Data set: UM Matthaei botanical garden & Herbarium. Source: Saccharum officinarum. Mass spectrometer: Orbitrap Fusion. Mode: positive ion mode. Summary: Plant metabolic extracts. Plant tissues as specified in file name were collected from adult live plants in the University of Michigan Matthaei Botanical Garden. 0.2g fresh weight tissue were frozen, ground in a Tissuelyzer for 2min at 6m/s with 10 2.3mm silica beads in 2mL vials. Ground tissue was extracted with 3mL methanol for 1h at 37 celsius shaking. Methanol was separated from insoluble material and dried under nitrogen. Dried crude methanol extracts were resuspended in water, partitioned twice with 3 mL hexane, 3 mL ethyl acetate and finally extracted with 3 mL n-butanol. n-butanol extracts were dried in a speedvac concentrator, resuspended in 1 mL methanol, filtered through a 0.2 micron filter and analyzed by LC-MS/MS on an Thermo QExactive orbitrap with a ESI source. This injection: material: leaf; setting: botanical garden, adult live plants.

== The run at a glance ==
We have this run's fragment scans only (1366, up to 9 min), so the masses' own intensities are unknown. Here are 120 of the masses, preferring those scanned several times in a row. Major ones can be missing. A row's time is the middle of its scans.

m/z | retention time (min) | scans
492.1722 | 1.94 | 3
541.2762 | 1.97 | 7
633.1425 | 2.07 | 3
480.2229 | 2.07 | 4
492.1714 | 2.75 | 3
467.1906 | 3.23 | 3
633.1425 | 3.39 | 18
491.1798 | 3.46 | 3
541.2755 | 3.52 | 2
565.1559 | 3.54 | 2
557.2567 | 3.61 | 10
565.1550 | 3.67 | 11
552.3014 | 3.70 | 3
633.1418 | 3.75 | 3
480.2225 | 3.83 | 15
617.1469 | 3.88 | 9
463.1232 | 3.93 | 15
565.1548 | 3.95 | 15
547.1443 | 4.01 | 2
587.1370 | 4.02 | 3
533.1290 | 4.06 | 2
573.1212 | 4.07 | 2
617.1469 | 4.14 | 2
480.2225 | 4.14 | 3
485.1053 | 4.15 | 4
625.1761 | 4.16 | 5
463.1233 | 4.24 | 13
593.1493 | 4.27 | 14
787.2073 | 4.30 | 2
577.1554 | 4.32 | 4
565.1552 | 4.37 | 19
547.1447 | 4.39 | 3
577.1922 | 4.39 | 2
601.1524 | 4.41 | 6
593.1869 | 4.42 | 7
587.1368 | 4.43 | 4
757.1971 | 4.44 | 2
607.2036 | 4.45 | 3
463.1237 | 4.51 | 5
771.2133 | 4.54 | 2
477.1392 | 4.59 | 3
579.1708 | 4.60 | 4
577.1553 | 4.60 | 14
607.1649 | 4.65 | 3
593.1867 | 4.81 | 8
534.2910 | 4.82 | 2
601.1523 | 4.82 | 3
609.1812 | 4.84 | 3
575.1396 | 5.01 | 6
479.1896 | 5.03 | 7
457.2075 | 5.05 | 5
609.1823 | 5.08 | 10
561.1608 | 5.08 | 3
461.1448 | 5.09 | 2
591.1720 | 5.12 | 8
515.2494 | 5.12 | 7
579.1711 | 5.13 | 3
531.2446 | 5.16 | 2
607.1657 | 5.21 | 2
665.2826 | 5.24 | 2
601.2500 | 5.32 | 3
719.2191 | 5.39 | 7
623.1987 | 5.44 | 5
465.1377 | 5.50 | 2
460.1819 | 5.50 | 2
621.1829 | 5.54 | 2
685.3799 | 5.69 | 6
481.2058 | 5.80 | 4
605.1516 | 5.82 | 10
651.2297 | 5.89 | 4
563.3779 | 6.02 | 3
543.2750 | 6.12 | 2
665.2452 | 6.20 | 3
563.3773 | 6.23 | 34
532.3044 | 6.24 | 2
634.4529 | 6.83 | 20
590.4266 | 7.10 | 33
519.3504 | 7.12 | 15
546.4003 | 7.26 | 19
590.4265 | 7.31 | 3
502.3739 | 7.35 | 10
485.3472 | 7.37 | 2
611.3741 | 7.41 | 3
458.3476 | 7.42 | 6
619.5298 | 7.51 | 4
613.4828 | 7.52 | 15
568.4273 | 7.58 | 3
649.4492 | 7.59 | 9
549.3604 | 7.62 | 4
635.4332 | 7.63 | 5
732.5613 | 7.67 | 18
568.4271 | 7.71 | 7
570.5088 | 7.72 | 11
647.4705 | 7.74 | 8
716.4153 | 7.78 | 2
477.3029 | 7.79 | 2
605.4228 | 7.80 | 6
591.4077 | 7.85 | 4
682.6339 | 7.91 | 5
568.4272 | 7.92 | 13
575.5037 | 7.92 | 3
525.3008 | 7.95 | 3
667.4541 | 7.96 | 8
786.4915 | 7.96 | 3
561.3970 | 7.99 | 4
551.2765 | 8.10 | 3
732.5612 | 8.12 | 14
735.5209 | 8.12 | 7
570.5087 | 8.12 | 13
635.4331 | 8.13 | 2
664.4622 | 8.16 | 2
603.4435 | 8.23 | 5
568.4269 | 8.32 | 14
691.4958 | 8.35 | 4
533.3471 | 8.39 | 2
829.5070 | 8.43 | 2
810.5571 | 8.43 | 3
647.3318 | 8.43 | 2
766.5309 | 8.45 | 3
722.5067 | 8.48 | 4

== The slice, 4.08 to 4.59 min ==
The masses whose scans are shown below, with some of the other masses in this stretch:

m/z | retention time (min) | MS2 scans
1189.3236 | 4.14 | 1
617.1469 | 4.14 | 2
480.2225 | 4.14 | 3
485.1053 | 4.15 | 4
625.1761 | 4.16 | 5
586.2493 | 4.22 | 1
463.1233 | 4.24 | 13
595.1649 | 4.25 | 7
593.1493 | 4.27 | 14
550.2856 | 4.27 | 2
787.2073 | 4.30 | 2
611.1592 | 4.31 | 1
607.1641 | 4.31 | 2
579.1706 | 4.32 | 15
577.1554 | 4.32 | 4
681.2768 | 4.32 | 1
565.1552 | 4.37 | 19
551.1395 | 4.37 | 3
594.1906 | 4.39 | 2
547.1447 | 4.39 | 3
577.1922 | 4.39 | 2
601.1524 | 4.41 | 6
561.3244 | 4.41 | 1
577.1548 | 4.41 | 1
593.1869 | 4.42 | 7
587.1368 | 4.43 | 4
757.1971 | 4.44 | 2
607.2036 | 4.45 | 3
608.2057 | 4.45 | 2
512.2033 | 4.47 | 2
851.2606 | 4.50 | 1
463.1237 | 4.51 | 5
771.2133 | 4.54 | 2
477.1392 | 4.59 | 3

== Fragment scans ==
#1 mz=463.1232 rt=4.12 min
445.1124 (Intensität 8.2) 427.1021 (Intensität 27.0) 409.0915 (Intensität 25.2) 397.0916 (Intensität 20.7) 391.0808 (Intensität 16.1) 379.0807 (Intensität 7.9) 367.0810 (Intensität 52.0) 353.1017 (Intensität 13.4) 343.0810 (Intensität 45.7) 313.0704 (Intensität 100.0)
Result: Fragments: 427.1021 C22H19O9+, 409.0915 C22H17O8+, 397.0916 C21H17O8+, 367.0810 C20H15O7+, 343.0810 C18H15O7+, 313.0704 C17H13O6+. Ion formula C22H23O11+; adduct and structure open.

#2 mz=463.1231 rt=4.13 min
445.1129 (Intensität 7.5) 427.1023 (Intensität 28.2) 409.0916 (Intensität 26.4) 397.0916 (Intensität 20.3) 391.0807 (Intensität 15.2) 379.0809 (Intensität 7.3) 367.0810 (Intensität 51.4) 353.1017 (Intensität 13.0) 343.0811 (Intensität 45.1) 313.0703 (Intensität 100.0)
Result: Ion formula C22H23O11+; adduct and structure open. Likely class: Flavonoids.

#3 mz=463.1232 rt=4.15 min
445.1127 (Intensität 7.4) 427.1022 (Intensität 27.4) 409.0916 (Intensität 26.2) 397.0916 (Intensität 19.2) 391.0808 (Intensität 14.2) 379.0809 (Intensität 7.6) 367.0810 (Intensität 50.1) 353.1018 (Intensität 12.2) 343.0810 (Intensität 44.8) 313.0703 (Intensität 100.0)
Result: Peaks explained: 427.1022 C22H19O9+, 409.0916 C22H17O8+, 397.0916 C21H17O8+, 367.0810 C20H15O7+, 343.0810 C18H15O7+, 313.0703 C17H13O6+. Ion formula C22H23O11+; adduct and structure open.

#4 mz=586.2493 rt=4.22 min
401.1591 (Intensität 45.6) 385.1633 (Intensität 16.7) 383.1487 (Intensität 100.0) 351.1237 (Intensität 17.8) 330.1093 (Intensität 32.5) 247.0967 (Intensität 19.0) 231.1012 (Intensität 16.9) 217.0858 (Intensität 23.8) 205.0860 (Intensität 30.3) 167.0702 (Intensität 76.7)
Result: Likely formula C27H36O13 ([M+NH4]+, ion C27H40NO13+).

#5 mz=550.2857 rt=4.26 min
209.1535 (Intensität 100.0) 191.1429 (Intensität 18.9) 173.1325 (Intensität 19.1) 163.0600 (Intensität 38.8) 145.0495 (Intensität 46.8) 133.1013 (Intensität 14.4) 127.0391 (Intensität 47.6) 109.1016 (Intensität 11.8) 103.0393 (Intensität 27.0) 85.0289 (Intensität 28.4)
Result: Assigned product ions: 209.1535 C13H21O2+, 163.0600 C6H11O5+, 145.0495 C6H9O4+, 127.0391 C6H7O3+, 103.0393 C4H7O3+, 85.0289 C4H5O2+. Likely formula C25H40O12 ([M+NH4]+, ion C25H44NO12+).

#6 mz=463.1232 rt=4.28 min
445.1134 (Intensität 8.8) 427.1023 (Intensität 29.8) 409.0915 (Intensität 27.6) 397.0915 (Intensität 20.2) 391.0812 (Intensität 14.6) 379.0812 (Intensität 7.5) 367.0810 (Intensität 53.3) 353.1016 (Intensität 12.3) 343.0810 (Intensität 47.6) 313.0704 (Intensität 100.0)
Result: Fragments: 427.1023 C22H19O9+, 367.0810 C20H15O7+, 343.0810 C18H15O7+, 313.0704 C17H13O6+. Ion formula C22H23O11+; adduct and structure open. Likely class: Flavonoids.

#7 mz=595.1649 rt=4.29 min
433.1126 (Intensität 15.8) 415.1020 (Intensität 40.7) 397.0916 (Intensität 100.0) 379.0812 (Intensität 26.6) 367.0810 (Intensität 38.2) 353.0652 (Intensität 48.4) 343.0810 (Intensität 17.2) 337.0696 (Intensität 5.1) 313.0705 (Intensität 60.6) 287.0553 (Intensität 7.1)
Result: [M+H]+ of C27H30O15. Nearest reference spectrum Saponarin, O=c1cc(-c2ccc(O)cc2)oc2cc(OC3OC(CO)C(O)C(O)C3O)c(C3OC(CO)C(O)C(O)C3O)c(O)c12; the fit is partial, so an isomer is as likely. Ambiguous: Vitexin 2''-O-beta-D-glucoside (O=c1cc(-c2ccc(O)cc2)oc2c(C3OC(CO)C(O)C(O)C3OC3OC(CO)C(O)C(O)C3O)c(O)cc(O)c12) fits too. Compound class: Phenylpropanoids and polyketides / Flavonoids.

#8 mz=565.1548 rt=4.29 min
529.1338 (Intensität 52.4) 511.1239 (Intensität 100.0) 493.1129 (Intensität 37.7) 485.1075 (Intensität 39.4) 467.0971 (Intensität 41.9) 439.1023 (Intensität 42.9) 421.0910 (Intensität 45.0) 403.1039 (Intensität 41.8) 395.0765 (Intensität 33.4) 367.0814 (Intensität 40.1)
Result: Likely formula C26H28O14 ([M+H]+, ion C26H29O14+). Likely class: Flavonoids.
Possible structures for C26H28O14 [M+H]+ (probability): CC1OC(c2c(O)c(C3OCC(O)C(O)C3O)c3oc(-c4ccc(O)c(O)c4)cc(=O)c3c2O)C(O)C(O)C1O, p=0.17 | CC1OC(c2c(O)c(C3OCC(O)C(O)C3O)c(O)c3c(=O)cc(-c4ccc(O)c(O)c4)oc23)C(O)C(O)C1O, p=0.10 | other, p=0.73

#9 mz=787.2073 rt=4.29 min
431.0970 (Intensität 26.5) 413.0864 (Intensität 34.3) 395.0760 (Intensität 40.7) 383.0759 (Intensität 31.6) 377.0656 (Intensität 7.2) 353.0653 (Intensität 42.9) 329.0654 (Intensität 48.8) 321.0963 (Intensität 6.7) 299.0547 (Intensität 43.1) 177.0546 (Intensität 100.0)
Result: [M+H]+ of C37H38O19: COc1cc(C=CC(=O)OCC2OC(OC3C(c4c(O)cc5oc(-c6ccc(O)c(O)c6)cc(=O)c5c4O)OC(CO)C(O)C3O)C(O)C(O)C2O)ccc1O, or an isomer much like it.
Possible structures for C37H38O19 [M+H]+ (probability): COc1cc(C=CC(=O)OCC2OC(OC3C(c4c(O)cc5oc(-c6ccc(O)c(O)c6)cc(=O)c5c4O)OC(CO)C(O)C3O)C(O)C(O)C2O)ccc1O, p=0.19 | 7-O-(6-feruoylglucosyl)isoorientin, COc1cc(C=CC(=O)OCC2OC(Oc3cc4oc(-c5ccc(O)c(O)c5)cc(=O)c4c(O)c3C3OC(CO)C(O)C(O)C3O)C(O)C(O)C2O)ccc1O, p=0.08 | other, p=0.73

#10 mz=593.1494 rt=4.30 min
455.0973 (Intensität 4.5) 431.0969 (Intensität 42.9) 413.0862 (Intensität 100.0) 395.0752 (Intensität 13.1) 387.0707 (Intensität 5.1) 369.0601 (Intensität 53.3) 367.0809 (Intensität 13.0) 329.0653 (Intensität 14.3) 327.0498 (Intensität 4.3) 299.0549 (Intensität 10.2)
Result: Likely formula C27H28O15 ([M+H]+, ion C27H29O15+). Likely class: Flavonoids.

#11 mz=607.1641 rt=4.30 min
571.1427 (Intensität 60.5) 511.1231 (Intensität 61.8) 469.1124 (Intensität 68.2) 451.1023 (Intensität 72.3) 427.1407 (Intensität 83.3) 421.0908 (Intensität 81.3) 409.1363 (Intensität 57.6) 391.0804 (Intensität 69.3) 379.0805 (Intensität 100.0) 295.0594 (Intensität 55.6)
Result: Fragment formulas: 571.1427 C28H27O13+, 511.1231 C26H23O11+, 469.1124 C24H21O10+, 427.1407 C23H23O8+, 409.1363 C16H25O12+, 379.0805 C21H15O7+. Likely formula C28H30O15 ([M+H]+, ion C28H31O15+). Likely class: Flavonoids.

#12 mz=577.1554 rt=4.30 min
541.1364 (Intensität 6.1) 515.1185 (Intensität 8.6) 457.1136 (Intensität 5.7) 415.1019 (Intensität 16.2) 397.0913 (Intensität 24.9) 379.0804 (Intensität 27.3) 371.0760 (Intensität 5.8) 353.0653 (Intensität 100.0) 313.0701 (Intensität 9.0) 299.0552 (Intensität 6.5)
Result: Fragments: 397.0913 C21H17O8+, 379.0804 C21H15O7+, 353.0653 C19H13O7+. Ion formula C27H29O14+; adduct and structure open. Likely class: Flavonoids.

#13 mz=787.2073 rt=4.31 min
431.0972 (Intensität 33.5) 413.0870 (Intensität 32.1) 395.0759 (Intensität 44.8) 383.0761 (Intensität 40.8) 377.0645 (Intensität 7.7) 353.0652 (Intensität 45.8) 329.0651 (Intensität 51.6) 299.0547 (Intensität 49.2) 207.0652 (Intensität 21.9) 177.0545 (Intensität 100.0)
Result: Assigned ions: 329.0651 C17H13O7+, 299.0547 C16H11O6+, 177.0545 C10H9O3+. [M+H]+ of C37H38O19: COc1cc(C=CC(=O)OCC2OC(OC3C(c4c(O)cc5oc(-c6ccc(O)c(O)c6)cc(=O)c5c4O)OC(CO)C(O)C3O)C(O)C(O)C2O)ccc1O, or an isomer much like it.
Possible structures for C37H38O19 [M+H]+ (probability): COc1cc(C=CC(=O)OCC2OC(OC3C(c4c(O)cc5oc(-c6ccc(O)c(O)c6)cc(=O)c5c4O)OC(CO)C(O)C3O)C(O)C(O)C2O)ccc1O, p=0.19 | 7-O-(6-feruoylglucosyl)isoorientin, COc1cc(C=CC(=O)OCC2OC(Oc3cc4oc(-c5ccc(O)c(O)c5)cc(=O)c4c(O)c3C3OC(CO)C(O)C(O)C3O)C(O)C(O)C2O)ccc1O, p=0.08 | other, p=0.73

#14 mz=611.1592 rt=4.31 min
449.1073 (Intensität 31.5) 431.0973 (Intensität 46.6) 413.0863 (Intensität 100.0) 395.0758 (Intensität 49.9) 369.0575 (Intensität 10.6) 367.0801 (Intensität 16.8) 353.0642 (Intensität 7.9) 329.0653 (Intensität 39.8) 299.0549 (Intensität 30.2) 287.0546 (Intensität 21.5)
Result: Assigned ions: 431.0973 C21H19O10+, 413.0863 C21H17O9+, 329.0653 C17H13O7+. Ion formula C27H31O16+; adduct and structure open. Likely class: Flavonoids.

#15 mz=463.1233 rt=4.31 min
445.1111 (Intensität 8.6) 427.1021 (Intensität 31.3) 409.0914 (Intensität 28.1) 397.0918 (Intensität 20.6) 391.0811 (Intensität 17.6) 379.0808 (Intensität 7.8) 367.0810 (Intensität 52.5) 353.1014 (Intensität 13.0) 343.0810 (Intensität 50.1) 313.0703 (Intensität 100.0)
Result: Ion formula C22H23O11+; adduct and structure open. Likely class: Flavonoids.

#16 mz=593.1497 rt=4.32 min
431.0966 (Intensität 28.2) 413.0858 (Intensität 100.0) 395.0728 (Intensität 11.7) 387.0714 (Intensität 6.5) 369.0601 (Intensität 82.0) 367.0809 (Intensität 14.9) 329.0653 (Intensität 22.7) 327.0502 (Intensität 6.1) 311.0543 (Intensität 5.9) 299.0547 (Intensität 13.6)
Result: Likely formula C27H28O15 ([M+H]+, ion C27H29O15+). Likely class: Flavonoids.

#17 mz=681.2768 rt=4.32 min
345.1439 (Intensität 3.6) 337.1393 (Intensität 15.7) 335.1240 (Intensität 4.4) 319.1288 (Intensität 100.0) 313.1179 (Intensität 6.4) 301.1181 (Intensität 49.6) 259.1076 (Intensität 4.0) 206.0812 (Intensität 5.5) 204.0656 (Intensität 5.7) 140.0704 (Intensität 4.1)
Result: Formula candidates: C34H41N4O11+ 0.17.

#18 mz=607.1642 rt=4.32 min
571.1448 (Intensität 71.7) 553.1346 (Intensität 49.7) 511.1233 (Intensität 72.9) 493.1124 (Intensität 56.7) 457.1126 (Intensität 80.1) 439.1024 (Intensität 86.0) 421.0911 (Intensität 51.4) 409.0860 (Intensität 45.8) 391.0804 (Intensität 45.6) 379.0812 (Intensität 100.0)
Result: Likely formula C28H30O15 ([M+H]+, ion C28H31O15+).

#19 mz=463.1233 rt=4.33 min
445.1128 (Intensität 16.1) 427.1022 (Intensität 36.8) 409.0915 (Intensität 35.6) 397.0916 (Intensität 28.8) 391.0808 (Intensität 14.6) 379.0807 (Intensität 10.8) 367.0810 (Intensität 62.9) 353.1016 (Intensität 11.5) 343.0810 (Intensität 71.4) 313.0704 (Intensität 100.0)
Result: Ion formula C22H23O11+; adduct and structure open. Likely class: Flavonoids.

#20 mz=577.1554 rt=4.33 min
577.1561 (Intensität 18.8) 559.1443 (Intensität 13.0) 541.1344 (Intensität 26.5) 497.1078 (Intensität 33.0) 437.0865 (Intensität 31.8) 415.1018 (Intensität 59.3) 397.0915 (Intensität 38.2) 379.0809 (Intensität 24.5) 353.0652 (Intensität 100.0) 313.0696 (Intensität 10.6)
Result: Ion formula C27H29O14+; adduct and structure open.

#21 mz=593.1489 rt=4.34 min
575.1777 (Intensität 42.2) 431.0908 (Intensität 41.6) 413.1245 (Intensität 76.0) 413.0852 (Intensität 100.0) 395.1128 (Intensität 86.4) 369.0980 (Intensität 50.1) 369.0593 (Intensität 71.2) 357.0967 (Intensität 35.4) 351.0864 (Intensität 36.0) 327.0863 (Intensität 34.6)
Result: Tentative composition C27H29O15+. This scan alone may not settle the call.

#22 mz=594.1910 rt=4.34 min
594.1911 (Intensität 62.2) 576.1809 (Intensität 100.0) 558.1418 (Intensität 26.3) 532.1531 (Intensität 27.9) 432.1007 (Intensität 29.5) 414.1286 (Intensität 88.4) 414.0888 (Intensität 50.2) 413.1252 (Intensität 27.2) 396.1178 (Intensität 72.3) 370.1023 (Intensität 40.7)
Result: Formula candidates: C30H32N3O8S+ 0.12; C24H31F3N3O11+ 0.11. Losses from the precursor: H2O to 576.1809, C6H12O6 to 414.1286.

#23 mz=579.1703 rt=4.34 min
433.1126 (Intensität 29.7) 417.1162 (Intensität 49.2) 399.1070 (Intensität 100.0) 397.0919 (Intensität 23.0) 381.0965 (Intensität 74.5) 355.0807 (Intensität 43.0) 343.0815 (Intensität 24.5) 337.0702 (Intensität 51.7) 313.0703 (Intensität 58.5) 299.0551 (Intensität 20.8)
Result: Likely formula C27H30O14 ([M+H]+, ion C27H31O14+). Likely class: Flavonoids.

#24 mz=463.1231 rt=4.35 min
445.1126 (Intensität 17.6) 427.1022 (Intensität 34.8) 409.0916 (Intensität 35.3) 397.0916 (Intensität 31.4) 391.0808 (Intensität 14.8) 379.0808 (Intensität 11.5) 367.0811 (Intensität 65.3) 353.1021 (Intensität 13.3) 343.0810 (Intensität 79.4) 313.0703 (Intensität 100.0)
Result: Ion formula C22H23O11+; adduct and structure open. Likely class: Flavonoids.

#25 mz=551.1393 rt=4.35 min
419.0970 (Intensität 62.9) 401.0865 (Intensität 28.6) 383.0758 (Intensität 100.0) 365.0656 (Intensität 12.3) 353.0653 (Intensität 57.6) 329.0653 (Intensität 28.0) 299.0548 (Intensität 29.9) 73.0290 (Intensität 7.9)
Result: Fragments: 419.0970 C20H19O10+, 383.0758 C20H15O8+. Likely formula C25H26O14 ([M+H]+, ion C25H27O14+). Likely class: Flavonoids.

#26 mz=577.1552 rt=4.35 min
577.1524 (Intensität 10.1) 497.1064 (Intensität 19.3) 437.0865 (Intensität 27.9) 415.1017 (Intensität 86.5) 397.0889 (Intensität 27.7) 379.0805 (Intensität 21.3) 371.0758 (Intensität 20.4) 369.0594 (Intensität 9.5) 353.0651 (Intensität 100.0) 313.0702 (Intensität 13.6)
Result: Assigned product ions: 415.1017 C21H19O9+, 353.0651 C19H13O7+. Ion formula C27H29O14+; adduct and structure open.

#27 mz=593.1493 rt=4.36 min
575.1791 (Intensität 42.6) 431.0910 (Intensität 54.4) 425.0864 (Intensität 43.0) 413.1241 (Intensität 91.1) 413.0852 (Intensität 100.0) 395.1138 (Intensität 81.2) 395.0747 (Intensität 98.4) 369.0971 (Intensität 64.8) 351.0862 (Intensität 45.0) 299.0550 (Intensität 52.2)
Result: Ion formula C27H29O15+; adduct and structure open.

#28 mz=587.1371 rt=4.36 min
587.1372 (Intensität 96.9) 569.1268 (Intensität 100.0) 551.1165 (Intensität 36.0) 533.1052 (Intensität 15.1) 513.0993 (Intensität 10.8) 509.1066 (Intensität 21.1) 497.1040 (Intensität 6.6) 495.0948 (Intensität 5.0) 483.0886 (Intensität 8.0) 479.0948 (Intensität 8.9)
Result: Elutes with scan 8, and together they fit one molecule, C26H28O14, as [M+H]+ there and [M+Na]+ here. [M+Na]+ of C26H28O14; best candidate, uncertain: Schaftoside, O=c1cc(-c2ccc(O)cc2)oc2c(C3OCC(O)C(O)C3O)c(O)c(C3OC(CO)C(O)C(O)C3O)c(O)c12.
Possible structures for C26H28O14 [M+Na]+ (probability): Schaftoside, O=c1cc(-c2ccc(O)cc2)oc2c(C3OCC(O)C(O)C3O)c(O)c(C3OC(CO)C(O)C(O)C3O)c(O)c12, p=0.59 | Isoschaftoside, O=c1cc(-c2ccc(O)cc2)oc2c(C3OC(CO)C(O)C(O)C3O)c(O)c(C3OCC(O)C(O)C3O)c(O)c12, p=0.11 | COc1ccc(-c2cc(=O)c3c(O)c(C4OCC(O)C(O)C4O)c(O)c(C4OCC(O)C(O)C4O)c3o2)cc1O, p=0.03 | other, p=0.27

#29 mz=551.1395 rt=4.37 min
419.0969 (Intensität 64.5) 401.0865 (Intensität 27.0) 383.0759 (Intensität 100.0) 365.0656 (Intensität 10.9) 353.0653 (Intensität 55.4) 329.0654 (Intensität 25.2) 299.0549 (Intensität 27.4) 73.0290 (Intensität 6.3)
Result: Likely formula C25H26O14 ([M+H]+, ion C25H27O14+). Likely class: Flavonoids.

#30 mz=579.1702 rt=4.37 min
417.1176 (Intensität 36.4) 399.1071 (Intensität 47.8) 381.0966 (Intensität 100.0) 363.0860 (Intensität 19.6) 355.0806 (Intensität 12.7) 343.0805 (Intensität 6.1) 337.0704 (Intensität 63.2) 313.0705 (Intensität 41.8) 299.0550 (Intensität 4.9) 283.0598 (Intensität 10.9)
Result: [M+H]+ of C27H30O14; a weak lead is CC1OC(c2c(OC3OC(CO)C(O)C(O)C3O)cc3oc(-c4ccc(O)cc4)cc(=O)c3c2O)C(O)C(O)C1O or something close to it.

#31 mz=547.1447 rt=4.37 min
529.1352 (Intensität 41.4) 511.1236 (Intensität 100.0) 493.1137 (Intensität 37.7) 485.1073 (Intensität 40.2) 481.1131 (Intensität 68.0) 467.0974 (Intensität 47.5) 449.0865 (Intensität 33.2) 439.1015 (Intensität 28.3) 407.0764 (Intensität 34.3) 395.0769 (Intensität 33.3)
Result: Elutes with scan 8, and the two masses fit one molecule, C26H28O14, as [M+H]+ there and [M+H-H2O]+ here. The ion is then C26H27O13+.
Possible structures for C26H28O14 [M+H-H2O]+ (probability): Schaftoside, O=c1cc(-c2ccc(O)cc2)oc2c(C3OCC(O)C(O)C3O)c(O)c(C3OC(CO)C(O)C(O)C3O)c(O)c12, p=0.09 | Isoschaftoside, O=c1cc(-c2ccc(O)cc2)oc2c(C3OC(CO)C(O)C(O)C3O)c(O)c(C3OCC(O)C(O)C3O)c(O)c12, p=0.04 | other, p=0.87

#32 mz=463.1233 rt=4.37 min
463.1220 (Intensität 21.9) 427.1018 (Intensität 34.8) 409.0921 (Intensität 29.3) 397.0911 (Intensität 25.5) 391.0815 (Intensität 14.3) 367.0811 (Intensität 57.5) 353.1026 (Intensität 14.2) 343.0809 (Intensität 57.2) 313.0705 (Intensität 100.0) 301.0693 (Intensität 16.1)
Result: Peaks explained: 427.1018 C22H19O9+, 409.0921 C22H17O8+, 397.0911 C21H17O8+, 367.0811 C20H15O7+, 343.0809 C18H15O7+, 313.0705 C17H13O6+. Ion formula C22H23O11+; adduct and structure open. Likely class: Flavonoids.

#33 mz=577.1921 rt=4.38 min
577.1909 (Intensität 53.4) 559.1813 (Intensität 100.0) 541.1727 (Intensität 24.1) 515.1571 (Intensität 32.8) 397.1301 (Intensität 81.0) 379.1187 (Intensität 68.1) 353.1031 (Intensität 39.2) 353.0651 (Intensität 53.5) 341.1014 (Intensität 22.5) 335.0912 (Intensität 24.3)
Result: [M+H]+ of C28H32O13; a weak lead is diandraflavone, COc1cc2oc(-c3ccc(OC4OC(CO)C(O)C(O)C4O)cc3)cc(=O)c2c(O)c1C1CC(O)C(O)C(C)O1 or something close to it.

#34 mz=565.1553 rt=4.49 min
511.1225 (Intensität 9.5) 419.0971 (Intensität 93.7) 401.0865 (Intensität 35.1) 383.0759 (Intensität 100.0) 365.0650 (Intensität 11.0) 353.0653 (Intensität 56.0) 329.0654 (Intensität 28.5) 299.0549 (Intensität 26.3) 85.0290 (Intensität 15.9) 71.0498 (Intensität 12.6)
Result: Appears at about the same time as scan 28, and together they fit one molecule, C26H28O14, as [M+Na]+ there and [M+H]+ here. That would make the ion C26H29O14+.
Possible structures for C26H28O14 [M+H]+ (probability): CC1OC(OC2C(c3c(O)cc4oc(-c5ccc(O)c(O)c5)cc(=O)c4c3O)OC(CO)C2O)C(O)C(O)C1O, p=0.06 | 6-C-[2-O-rhamnopyranosyl-(1''->2')]-xylopyranosylluteolin, CC1OC(OC2C(c3c(O)cc4oc(-c5ccc(O)c(O)c5)cc(=O)c4c3O)OCC(O)C2O)C(O)C(O)C1O, p=0.04 | other, p=0.90

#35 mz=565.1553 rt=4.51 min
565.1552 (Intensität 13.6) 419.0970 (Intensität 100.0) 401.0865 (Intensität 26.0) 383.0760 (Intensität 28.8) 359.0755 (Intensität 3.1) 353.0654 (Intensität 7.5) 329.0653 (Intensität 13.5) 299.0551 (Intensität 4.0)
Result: Comes out with scan 28, and the two masses fit one molecule, C26H28O14, as [M+Na]+ there and [M+H]+ here. That would make the ion C26H29O14+.
Possible structures for C26H28O14 [M+H]+ (probability): CC1OC(OC2C(c3c(O)cc4oc(-c5ccc(O)c(O)c5)cc(=O)c4c3O)OC(CO)C2O)C(O)C(O)C1O, p=0.06 | 6-C-[2-O-rhamnopyranosyl-(1''->2')]-xylopyranosylluteolin, CC1OC(OC2C(c3c(O)cc4oc(-c5ccc(O)c(O)c5)cc(=O)c4c3O)OCC(O)C2O)C(O)C(O)C1O, p=0.04 | other, p=0.90

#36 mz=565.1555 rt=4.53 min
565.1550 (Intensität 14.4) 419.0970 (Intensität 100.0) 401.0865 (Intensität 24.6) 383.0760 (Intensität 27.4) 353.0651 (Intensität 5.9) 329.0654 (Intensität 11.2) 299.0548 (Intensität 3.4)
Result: Elutes with scan 28, and together they fit one molecule, C26H28O14, as [M+Na]+ there and [M+H]+ here. So this ion is probably C26H29O14+.
Possible structures for C26H28O14 [M+H]+ (probability): CC1OC(OC2C(c3c(O)cc4oc(-c5ccc(O)c(O)c5)cc(=O)c4c3O)OC(CO)C2O)C(O)C(O)C1O, p=0.06 | 6-C-[2-O-rhamnopyranosyl-(1''->2')]-xylopyranosylluteolin, CC1OC(OC2C(c3c(O)cc4oc(-c5ccc(O)c(O)c5)cc(=O)c4c3O)OCC(O)C2O)C(O)C(O)C1O, p=0.04 | other, p=0.90

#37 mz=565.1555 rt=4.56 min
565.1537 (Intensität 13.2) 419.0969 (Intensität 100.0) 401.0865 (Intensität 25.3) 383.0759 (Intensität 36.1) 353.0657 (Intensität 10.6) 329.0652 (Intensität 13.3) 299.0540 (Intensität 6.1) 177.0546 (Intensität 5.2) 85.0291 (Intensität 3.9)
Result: Comes out with scan 28, and together they fit one molecule, C26H28O14, as [M+Na]+ there and [M+H]+ here. The ion is then C26H29O14+.
Possible structures for C26H28O14 [M+H]+ (probability): CC1OC(OC2C(c3c(O)cc4oc(-c5ccc(O)c(O)c5)cc(=O)c4c3O)OC(CO)C2O)C(O)C(O)C1O, p=0.06 | 6-C-[2-O-rhamnopyranosyl-(1''->2')]-xylopyranosylluteolin, CC1OC(OC2C(c3c(O)cc4oc(-c5ccc(O)c(O)c5)cc(=O)c4c3O)OCC(O)C2O)C(O)C(O)C1O, p=0.04 | other, p=0.90

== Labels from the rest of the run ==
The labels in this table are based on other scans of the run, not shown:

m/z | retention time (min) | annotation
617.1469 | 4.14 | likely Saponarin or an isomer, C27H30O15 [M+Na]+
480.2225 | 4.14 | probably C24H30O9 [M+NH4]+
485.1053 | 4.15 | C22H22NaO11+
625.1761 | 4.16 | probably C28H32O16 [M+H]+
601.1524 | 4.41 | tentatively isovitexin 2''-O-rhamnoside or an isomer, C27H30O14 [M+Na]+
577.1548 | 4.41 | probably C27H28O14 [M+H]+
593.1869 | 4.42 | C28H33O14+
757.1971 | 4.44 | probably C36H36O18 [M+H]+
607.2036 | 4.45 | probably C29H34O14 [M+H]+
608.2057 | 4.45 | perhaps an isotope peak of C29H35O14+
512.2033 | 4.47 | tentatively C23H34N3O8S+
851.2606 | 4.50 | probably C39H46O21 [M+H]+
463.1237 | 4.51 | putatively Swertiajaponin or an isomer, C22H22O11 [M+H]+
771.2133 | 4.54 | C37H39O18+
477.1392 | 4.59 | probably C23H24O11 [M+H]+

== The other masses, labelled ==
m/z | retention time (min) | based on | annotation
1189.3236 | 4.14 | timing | probably [2M+H]+ of the molecule that gives 617.1469 (likely Saponarin or an isomer)
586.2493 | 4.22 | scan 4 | probably C27H36O13 [M+NH4]+
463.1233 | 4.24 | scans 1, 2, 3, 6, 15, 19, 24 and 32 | C22H23O11+
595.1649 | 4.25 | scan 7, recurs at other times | tentatively Saponarin or an isomer, C27H30O15 [M+H]+ (perhaps background, or a peak's tail)
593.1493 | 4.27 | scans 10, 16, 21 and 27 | probably C27H28O15 [M+H]+
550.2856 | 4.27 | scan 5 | probably C25H40O12 [M+NH4]+
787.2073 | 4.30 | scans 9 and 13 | COc1cc(C=CC(=O)OCC2OC(OC3C(c4c(O)cc5oc(-c6ccc(O)c(O)c6)cc(=O)c5c4O)OC(CO)C(O)C3O)C(O)C(O)C2O)ccc1O or an isomer, C37H38O19 [M+H]+
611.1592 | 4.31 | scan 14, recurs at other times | C27H31O16+ (perhaps background, or a peak's tail)
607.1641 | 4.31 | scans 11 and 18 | probably C28H30O15 [M+H]+
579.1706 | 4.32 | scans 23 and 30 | tentatively CC1OC(c2c(OC3OC(CO)C(O)C(O)C3O)cc3oc(-c4ccc(O)cc4)cc(=O)c3c2O)C(O)C(O)C1O or an isomer, C27H30O14 [M+H]+
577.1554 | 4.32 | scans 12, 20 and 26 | C27H29O14+
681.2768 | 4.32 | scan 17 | no label
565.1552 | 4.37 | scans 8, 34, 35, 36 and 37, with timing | probably [M+H]+ of the molecule that gives 587.1368 (tentatively Schaftoside)
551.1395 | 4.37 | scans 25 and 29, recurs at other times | probably C25H26O14 [M+H]+ (perhaps background, or a peak's tail)
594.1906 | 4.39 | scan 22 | no label
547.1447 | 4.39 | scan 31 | probably C26H26O13 [M+H]+
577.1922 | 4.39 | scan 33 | tentatively diandraflavone or an isomer, C28H32O13 [M+H]+
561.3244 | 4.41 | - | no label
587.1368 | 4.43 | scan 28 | tentatively Schaftoside, C26H28O14 [M+Na]+

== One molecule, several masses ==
- At 4.14 min, 2 masses probably come from one molecule, likely Saponarin or an isomer (C27H30O15): 617.1469 [M+Na]+ and 1189.3236 [2M+H]+.
- At 4.43 min, 2 masses probably come from one molecule, tentatively Schaftoside (C26H28O14): 587.1368 [M+Na]+ and 565.1552 [M+H]+.